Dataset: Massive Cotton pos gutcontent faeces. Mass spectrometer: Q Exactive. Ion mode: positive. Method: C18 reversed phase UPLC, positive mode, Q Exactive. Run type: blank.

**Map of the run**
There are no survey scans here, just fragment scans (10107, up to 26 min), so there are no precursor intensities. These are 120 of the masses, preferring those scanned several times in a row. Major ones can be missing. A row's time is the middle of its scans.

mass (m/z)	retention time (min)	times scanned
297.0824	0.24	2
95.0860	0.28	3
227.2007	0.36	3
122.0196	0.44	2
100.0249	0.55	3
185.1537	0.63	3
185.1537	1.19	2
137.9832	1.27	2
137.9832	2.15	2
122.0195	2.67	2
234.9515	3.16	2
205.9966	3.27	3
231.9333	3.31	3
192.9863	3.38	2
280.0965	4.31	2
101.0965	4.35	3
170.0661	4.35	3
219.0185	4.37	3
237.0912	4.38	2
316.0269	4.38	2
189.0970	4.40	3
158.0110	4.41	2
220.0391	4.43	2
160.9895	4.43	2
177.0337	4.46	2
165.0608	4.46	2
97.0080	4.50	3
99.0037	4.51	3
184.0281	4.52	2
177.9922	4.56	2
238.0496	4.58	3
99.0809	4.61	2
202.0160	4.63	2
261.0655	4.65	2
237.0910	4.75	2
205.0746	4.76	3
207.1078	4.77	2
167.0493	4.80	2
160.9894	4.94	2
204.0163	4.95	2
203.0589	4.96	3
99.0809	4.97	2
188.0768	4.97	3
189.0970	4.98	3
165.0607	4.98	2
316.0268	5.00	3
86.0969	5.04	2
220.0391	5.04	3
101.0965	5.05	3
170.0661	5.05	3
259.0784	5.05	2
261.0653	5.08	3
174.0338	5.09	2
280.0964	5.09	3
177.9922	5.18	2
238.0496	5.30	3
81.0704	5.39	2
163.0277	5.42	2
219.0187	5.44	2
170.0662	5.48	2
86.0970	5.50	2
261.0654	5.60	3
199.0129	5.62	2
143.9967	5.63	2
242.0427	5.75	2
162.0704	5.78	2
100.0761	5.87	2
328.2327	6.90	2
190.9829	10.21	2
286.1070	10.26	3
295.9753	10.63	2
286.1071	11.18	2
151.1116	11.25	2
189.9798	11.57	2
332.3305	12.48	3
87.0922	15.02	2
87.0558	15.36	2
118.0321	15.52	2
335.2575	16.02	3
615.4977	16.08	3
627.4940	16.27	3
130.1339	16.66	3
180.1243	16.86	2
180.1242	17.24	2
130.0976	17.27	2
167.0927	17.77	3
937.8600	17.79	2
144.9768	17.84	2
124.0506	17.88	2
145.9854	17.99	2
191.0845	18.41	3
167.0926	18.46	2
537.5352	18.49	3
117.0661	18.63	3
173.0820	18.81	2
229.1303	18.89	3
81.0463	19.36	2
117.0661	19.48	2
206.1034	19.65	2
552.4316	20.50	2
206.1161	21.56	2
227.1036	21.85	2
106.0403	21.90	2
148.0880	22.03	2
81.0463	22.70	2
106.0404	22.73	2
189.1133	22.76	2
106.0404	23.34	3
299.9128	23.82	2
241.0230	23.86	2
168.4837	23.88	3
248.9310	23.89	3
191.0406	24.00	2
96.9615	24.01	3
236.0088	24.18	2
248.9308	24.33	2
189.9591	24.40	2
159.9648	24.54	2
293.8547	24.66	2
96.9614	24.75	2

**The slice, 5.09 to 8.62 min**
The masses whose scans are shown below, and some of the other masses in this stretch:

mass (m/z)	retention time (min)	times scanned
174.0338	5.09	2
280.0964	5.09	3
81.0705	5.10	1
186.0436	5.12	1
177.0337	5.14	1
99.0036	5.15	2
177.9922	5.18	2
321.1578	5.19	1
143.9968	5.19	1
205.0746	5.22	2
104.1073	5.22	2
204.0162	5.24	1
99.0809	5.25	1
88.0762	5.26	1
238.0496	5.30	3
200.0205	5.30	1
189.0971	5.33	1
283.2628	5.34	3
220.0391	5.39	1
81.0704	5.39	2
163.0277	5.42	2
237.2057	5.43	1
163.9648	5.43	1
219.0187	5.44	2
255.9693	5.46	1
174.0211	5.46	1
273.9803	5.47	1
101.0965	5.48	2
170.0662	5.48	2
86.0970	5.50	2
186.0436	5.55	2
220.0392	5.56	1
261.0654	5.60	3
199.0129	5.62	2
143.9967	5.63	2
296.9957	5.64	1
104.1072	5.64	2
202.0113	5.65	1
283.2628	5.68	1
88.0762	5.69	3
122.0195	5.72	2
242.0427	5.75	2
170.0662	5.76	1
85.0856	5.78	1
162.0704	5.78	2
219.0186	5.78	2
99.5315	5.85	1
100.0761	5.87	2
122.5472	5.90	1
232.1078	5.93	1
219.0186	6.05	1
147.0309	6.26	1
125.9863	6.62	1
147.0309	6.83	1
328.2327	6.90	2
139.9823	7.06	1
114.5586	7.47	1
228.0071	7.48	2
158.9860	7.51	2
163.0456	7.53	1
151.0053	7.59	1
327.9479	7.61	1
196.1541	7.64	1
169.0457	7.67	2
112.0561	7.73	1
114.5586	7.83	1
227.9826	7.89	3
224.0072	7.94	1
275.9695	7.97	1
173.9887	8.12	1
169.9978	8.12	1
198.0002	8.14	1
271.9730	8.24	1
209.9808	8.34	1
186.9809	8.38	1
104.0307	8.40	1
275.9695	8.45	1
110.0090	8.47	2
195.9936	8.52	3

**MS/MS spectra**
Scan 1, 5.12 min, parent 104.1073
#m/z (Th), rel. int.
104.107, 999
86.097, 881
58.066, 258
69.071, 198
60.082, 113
Composition C5H14NO+; not identified further. Confidence 0.97.
Peak formulas, by exact mass:
104.107 precursor
86.097 C5H12N+ loss of H2O
69.071 C5H9+ loss of H2O + NH3
60.082 C3H10N+ loss of C2H4O
58.066 C3H8N+ loss of C2H6O

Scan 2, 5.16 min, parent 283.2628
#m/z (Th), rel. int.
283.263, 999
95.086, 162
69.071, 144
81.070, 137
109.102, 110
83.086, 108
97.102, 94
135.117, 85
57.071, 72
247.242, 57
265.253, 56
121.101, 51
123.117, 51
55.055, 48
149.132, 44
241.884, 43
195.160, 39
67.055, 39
Likely formula C18H34O2 ([M+H]+, ion C18H35O2+). Confidence 0.75.
Peak formulas, by exact mass:
283.263 precursor
265.253 C18H33O+ loss of H2O
247.242 C18H31+ loss of 2 H2O
149.132 C11H17+
135.117 C10H15+
123.117 C9H15+ loss of C9H20O2
121.101 C9H13+
109.102 C8H13+ loss of C10H22O2
97.102 C7H13+ loss of C11H22O2
95.086 C7H11+ loss of C11H24O2
83.086 C6H11+
81.070 C6H9+
69.071 C5H9+
67.055 C5H7+
57.071 C4H9+
55.055 C4H7+

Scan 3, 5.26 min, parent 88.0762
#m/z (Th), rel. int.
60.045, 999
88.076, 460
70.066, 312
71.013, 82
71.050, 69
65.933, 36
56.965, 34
Likely formula C4H9NO ([M+H]+, ion C4H10NO+). Confidence 0.91.
Candidates for C4H9NO [M+H]+, with the chance of each:
N-ethylacetamide, CCNC(C)=O (0.43)
3-methylazetidin-2-ol, CC1CNC1O (0.06)
1-methylazetidin-2-ol, CN1CCC1O (0.06)
2-methylazetidin-2-ol, CC1(O)CCN1 (0.04)
none of these (0.41)
Peak formulas, by exact mass:
88.076 precursor
71.050 C4H7O+ loss of NH3
70.066 C4H8N+ loss of H2O
60.045 C2H6NO+ loss of C2H4

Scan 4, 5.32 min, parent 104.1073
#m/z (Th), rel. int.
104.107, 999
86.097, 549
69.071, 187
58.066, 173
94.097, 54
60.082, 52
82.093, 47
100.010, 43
Composition C5H14NO+; not identified further. Confidence 1.00.
Peak formulas, by exact mass:
104.107 precursor
86.097 C5H12N+ loss of H2O
69.071 C5H9+ loss of H2O + NH3
60.082 C3H10N+ loss of C2H4O
58.066 C3H8N+ loss of C2H6O

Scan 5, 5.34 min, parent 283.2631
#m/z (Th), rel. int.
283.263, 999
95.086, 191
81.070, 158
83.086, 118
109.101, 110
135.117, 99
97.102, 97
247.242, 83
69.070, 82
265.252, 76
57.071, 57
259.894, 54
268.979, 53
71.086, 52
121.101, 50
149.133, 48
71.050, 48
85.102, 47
Composition C18H35O2+; not identified further. Confidence 1.00.
Peak formulas, by exact mass:
283.263 precursor
247.242 C18H31+ loss of 2 H2O
149.133 C11H17+
135.117 C10H15+
121.101 C9H13+
109.101 C8H13+ loss of C10H22O2
97.102 C7H13+ loss of C11H22O2
95.086 C7H11+ loss of C11H24O2
85.102 C6H13+ loss of C12H22O2
83.086 C6H11+
81.070 C6H9+
71.086 C5H11+
71.050 C4H7O+
69.070 C5H9+
57.071 C4H9+

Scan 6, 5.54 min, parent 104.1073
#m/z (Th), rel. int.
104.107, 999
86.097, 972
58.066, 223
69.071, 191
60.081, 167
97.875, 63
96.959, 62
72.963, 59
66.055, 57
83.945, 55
Composition C5H14NO+; not identified further. Confidence 1.00.
Peak formulas, by exact mass:
104.107 precursor
86.097 C5H12N+ loss of H2O
69.071 C5H9+ loss of H2O + NH3
60.081 C3H10N+ loss of C2H4O
58.066 C3H8N+ loss of C2H6O

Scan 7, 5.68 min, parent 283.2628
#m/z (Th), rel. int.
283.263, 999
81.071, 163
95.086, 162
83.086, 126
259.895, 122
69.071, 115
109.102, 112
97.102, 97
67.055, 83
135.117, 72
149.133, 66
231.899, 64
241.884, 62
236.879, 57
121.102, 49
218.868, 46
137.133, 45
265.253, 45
Composition C18H35O2+; not identified further. Confidence 1.00.
Peak formulas, by exact mass:
283.263 precursor
265.253 C18H33O+ loss of H2O
149.133 C11H17+
137.133 C10H17+ loss of C8H18O2
135.117 C10H15+
121.102 C9H13+
109.102 C8H13+ loss of C10H22O2
97.102 C7H13+ loss of C11H22O2
95.086 C7H11+ loss of C11H24O2
83.086 C6H11+
81.071 C6H9+
69.071 C5H9+
67.055 C5H7+

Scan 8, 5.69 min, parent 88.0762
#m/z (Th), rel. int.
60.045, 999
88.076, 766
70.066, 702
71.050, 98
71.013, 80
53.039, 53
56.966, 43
Likely formula C4H9NO ([M+H]+, ion C4H10NO+). Confidence 0.91.
Candidates for C4H9NO [M+H]+, with the chance of each:
N-ethylacetamide, CCNC(C)=O (0.43)
3-methylazetidin-2-ol, CC1CNC1O (0.06)
1-methylazetidin-2-ol, CN1CCC1O (0.06)
2-methylazetidin-2-ol, CC1(O)CCN1 (0.04)
none of these (0.41)
Peak formulas, by exact mass:
88.076 precursor
71.050 C4H7O+ loss of NH3
70.066 C4H8N+ loss of H2O
60.045 C2H6NO+ loss of C2H4
53.039 C4H5+ loss of H2O + NH3

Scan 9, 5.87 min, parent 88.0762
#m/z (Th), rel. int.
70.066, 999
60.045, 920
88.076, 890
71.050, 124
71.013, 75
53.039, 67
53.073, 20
Likely formula C4H9NO ([M+H]+, ion C4H10NO+). Confidence 0.91.
Candidates for C4H9NO [M+H]+, with the chance of each:
N-ethylacetamide, CCNC(C)=O (0.43)
3-methylazetidin-2-ol, CC1CNC1O (0.06)
1-methylazetidin-2-ol, CN1CCC1O (0.06)
2-methylazetidin-2-ol, CC1(O)CCN1 (0.04)
none of these (0.41)
Peak formulas, by exact mass:
88.076 precursor
71.050 C4H7O+ loss of NH3
70.066 C4H8N+ loss of H2O
60.045 C2H6NO+ loss of C2H4
53.039 C4H5+ loss of H2O + NH3

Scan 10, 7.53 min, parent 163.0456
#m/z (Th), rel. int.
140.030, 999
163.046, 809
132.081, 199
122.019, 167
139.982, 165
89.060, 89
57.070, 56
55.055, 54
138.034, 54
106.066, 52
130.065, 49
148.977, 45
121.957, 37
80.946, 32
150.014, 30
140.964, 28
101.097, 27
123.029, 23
Formula: undetermined. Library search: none.

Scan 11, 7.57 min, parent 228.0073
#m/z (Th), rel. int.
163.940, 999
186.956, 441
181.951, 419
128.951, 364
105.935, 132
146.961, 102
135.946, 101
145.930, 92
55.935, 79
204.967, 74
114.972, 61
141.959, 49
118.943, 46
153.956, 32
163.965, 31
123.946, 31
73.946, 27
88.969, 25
Likely inorganic or metal-containing ion. Confidence 0.80.

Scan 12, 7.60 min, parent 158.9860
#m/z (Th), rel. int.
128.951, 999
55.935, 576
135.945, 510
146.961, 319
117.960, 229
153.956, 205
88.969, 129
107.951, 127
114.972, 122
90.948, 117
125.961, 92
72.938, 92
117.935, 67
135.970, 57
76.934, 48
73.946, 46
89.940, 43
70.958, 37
Likely inorganic or metal-containing ion. Confidence 0.80.

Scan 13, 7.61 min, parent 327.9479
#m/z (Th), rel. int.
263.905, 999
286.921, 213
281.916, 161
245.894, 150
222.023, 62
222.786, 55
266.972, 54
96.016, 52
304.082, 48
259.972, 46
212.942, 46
Likely inorganic or metal-containing ion. Confidence 0.80.

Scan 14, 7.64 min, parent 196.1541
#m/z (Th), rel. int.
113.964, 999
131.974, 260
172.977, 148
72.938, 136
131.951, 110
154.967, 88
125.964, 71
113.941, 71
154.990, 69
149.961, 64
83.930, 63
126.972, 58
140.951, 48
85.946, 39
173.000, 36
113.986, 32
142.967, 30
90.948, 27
Likely inorganic or metal-containing ion. Confidence 0.80.

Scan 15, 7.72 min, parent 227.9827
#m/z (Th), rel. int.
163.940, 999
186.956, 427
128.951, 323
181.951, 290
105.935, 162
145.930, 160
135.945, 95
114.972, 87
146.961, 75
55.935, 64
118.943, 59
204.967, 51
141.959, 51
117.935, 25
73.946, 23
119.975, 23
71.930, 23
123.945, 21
Likely inorganic or metal-containing ion. Confidence 0.80.

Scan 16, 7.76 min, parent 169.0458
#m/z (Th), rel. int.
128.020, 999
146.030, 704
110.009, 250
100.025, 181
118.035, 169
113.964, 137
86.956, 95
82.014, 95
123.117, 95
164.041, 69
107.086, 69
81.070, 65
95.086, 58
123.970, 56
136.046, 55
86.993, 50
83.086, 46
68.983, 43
Likely magnesium adduct ion: MgC5H9N2O3+. A better scan would help confirm this. Confidence 0.91.

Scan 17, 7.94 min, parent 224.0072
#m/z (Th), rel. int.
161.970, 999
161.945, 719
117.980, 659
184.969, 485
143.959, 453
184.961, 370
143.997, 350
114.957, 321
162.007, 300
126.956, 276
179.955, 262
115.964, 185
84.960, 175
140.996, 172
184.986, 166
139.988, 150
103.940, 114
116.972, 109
Likely inorganic or metal-containing ion. Confidence 0.80.

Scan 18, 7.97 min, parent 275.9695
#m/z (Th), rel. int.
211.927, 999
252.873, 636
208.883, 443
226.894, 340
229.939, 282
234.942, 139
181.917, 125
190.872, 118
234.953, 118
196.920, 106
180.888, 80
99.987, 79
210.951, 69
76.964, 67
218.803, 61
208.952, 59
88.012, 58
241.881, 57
Likely inorganic or metal-containing ion. Confidence 0.80.

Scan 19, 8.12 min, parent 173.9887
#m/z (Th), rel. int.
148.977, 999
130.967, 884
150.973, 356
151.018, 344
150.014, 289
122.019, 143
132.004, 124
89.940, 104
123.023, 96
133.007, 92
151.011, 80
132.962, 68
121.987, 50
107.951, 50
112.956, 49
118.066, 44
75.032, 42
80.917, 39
Likely inorganic or metal-containing ion. Confidence 0.80.

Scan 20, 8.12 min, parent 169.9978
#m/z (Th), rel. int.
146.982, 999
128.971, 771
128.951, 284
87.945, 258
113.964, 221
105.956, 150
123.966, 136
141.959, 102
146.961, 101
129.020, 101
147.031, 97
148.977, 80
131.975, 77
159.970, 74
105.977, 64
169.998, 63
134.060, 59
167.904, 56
Likely inorganic or metal-containing ion. Confidence 0.80.

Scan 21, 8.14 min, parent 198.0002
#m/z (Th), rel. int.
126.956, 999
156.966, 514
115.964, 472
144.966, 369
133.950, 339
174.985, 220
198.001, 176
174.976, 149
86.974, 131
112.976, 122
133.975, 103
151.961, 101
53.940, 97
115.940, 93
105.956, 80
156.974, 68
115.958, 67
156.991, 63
Likely inorganic or metal-containing ion. Confidence 0.80.

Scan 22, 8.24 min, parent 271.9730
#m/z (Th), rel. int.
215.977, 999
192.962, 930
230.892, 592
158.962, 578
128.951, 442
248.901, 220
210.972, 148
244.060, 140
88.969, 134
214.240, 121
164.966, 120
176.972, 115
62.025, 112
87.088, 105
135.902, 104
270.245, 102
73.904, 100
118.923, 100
Likely inorganic or metal-containing ion. Confidence 0.65.

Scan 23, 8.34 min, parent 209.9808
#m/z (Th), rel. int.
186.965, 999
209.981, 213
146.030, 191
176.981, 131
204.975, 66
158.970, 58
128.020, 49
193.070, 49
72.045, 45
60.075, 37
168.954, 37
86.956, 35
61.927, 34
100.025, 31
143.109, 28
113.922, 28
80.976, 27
Likely inorganic or metal-containing ion. Confidence 0.80.

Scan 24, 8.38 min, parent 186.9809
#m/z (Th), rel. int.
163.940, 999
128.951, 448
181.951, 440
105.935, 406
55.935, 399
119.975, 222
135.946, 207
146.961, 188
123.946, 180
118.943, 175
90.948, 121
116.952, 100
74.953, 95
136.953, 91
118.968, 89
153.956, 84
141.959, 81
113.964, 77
Likely inorganic or metal-containing ion. Confidence 0.80.

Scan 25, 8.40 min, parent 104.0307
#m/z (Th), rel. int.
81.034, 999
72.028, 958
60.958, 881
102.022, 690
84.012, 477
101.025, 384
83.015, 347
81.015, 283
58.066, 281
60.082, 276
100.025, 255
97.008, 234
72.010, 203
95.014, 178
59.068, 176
Formula: undetermined. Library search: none.

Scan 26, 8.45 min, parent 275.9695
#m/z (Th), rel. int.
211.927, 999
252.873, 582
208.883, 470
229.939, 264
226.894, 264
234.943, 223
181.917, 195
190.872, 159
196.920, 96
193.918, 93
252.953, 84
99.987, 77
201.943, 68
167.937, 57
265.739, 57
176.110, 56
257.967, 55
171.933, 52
Likely inorganic or metal-containing ion. Confidence 0.80.

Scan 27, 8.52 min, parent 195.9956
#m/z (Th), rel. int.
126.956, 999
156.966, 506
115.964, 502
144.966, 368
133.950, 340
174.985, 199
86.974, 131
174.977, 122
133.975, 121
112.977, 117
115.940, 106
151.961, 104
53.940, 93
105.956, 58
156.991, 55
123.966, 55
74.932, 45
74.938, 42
Likely inorganic or metal-containing ion. Confidence 0.80.

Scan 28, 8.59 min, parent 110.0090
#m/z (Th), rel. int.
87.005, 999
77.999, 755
Likely magnesium adduct ion: MgC3H4NO2+. Confidence 0.76.

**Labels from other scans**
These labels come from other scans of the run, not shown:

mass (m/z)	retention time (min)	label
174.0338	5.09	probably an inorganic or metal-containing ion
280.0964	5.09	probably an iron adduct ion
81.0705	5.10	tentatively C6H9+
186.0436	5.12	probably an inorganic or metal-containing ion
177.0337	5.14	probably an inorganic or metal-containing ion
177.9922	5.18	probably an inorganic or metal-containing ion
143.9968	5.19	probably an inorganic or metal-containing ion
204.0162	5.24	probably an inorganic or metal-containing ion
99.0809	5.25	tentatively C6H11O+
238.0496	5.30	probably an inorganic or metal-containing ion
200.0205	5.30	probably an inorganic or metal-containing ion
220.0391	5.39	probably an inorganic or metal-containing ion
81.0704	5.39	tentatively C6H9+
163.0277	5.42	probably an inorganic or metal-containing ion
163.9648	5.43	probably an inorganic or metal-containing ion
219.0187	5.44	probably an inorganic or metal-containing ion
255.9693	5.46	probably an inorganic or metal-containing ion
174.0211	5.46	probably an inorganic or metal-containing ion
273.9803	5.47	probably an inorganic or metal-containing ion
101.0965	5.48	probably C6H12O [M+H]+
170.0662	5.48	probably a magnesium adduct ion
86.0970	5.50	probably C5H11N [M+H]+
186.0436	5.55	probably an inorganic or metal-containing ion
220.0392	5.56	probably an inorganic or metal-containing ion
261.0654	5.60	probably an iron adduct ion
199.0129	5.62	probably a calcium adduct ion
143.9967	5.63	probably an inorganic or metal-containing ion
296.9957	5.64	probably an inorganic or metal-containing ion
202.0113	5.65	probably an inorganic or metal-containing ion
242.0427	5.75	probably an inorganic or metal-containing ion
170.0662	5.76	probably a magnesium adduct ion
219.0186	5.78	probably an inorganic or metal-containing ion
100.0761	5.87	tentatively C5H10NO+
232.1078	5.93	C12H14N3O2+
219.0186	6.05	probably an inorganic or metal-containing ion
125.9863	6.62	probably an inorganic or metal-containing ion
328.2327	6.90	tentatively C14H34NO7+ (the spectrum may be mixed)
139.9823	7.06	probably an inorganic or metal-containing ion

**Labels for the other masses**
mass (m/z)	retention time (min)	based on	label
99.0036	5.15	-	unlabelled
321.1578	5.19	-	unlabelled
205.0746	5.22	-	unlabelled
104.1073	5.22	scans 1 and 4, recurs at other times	C5H14NO+ (perhaps background, or a peak's tail)
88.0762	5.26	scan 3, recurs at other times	probably C4H9NO [M+H]+ (perhaps background, or a peak's tail)
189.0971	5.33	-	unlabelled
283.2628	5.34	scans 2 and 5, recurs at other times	probably C18H34O2 [M+H]+ (perhaps background, or a peak's tail)
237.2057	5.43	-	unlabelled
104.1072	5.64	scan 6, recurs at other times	C5H14NO+ (perhaps background, or a peak's tail)
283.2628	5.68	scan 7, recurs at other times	C18H35O2+ (perhaps background, or a peak's tail)
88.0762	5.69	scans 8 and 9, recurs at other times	probably C4H9NO [M+H]+ (perhaps background, or a peak's tail)
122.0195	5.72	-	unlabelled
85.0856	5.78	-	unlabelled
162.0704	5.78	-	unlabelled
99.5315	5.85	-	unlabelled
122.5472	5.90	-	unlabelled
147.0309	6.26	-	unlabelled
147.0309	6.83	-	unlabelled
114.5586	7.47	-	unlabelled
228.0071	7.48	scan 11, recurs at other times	probably an inorganic or metal-containing ion (perhaps background, or a peak's tail)
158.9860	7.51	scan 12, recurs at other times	probably an inorganic or metal-containing ion (perhaps background, or a peak's tail)
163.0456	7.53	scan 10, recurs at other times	unlabelled (perhaps background, or a peak's tail)
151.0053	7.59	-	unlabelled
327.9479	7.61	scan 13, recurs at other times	probably an inorganic or metal-containing ion (perhaps background, or a peak's tail)
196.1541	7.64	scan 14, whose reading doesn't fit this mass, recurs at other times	unlabelled (perhaps background, or a peak's tail)
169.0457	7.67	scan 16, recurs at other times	probably a magnesium adduct ion (perhaps background, or a peak's tail)
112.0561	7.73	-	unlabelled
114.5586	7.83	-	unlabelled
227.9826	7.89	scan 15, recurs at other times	probably an inorganic or metal-containing ion (perhaps background, or a peak's tail)
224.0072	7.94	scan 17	probably an inorganic or metal-containing ion
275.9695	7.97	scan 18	probably an inorganic or metal-containing ion
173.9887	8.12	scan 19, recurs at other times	probably an inorganic or metal-containing ion (perhaps background, or a peak's tail)
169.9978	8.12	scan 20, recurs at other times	probably an inorganic or metal-containing ion (perhaps background, or a peak's tail)
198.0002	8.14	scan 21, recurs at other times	probably an inorganic or metal-containing ion (perhaps background, or a peak's tail)
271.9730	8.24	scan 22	probably an inorganic or metal-containing ion
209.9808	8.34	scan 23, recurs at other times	probably an inorganic or metal-containing ion (perhaps background, or a peak's tail)
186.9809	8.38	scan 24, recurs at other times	probably an inorganic or metal-containing ion (perhaps background, or a peak's tail)
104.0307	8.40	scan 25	unlabelled
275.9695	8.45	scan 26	probably an inorganic or metal-containing ion
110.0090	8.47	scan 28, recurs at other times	probably a magnesium adduct ion (perhaps background, or a peak's tail)
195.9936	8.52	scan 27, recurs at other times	probably an inorganic or metal-containing ion (perhaps background, or a peak's tail)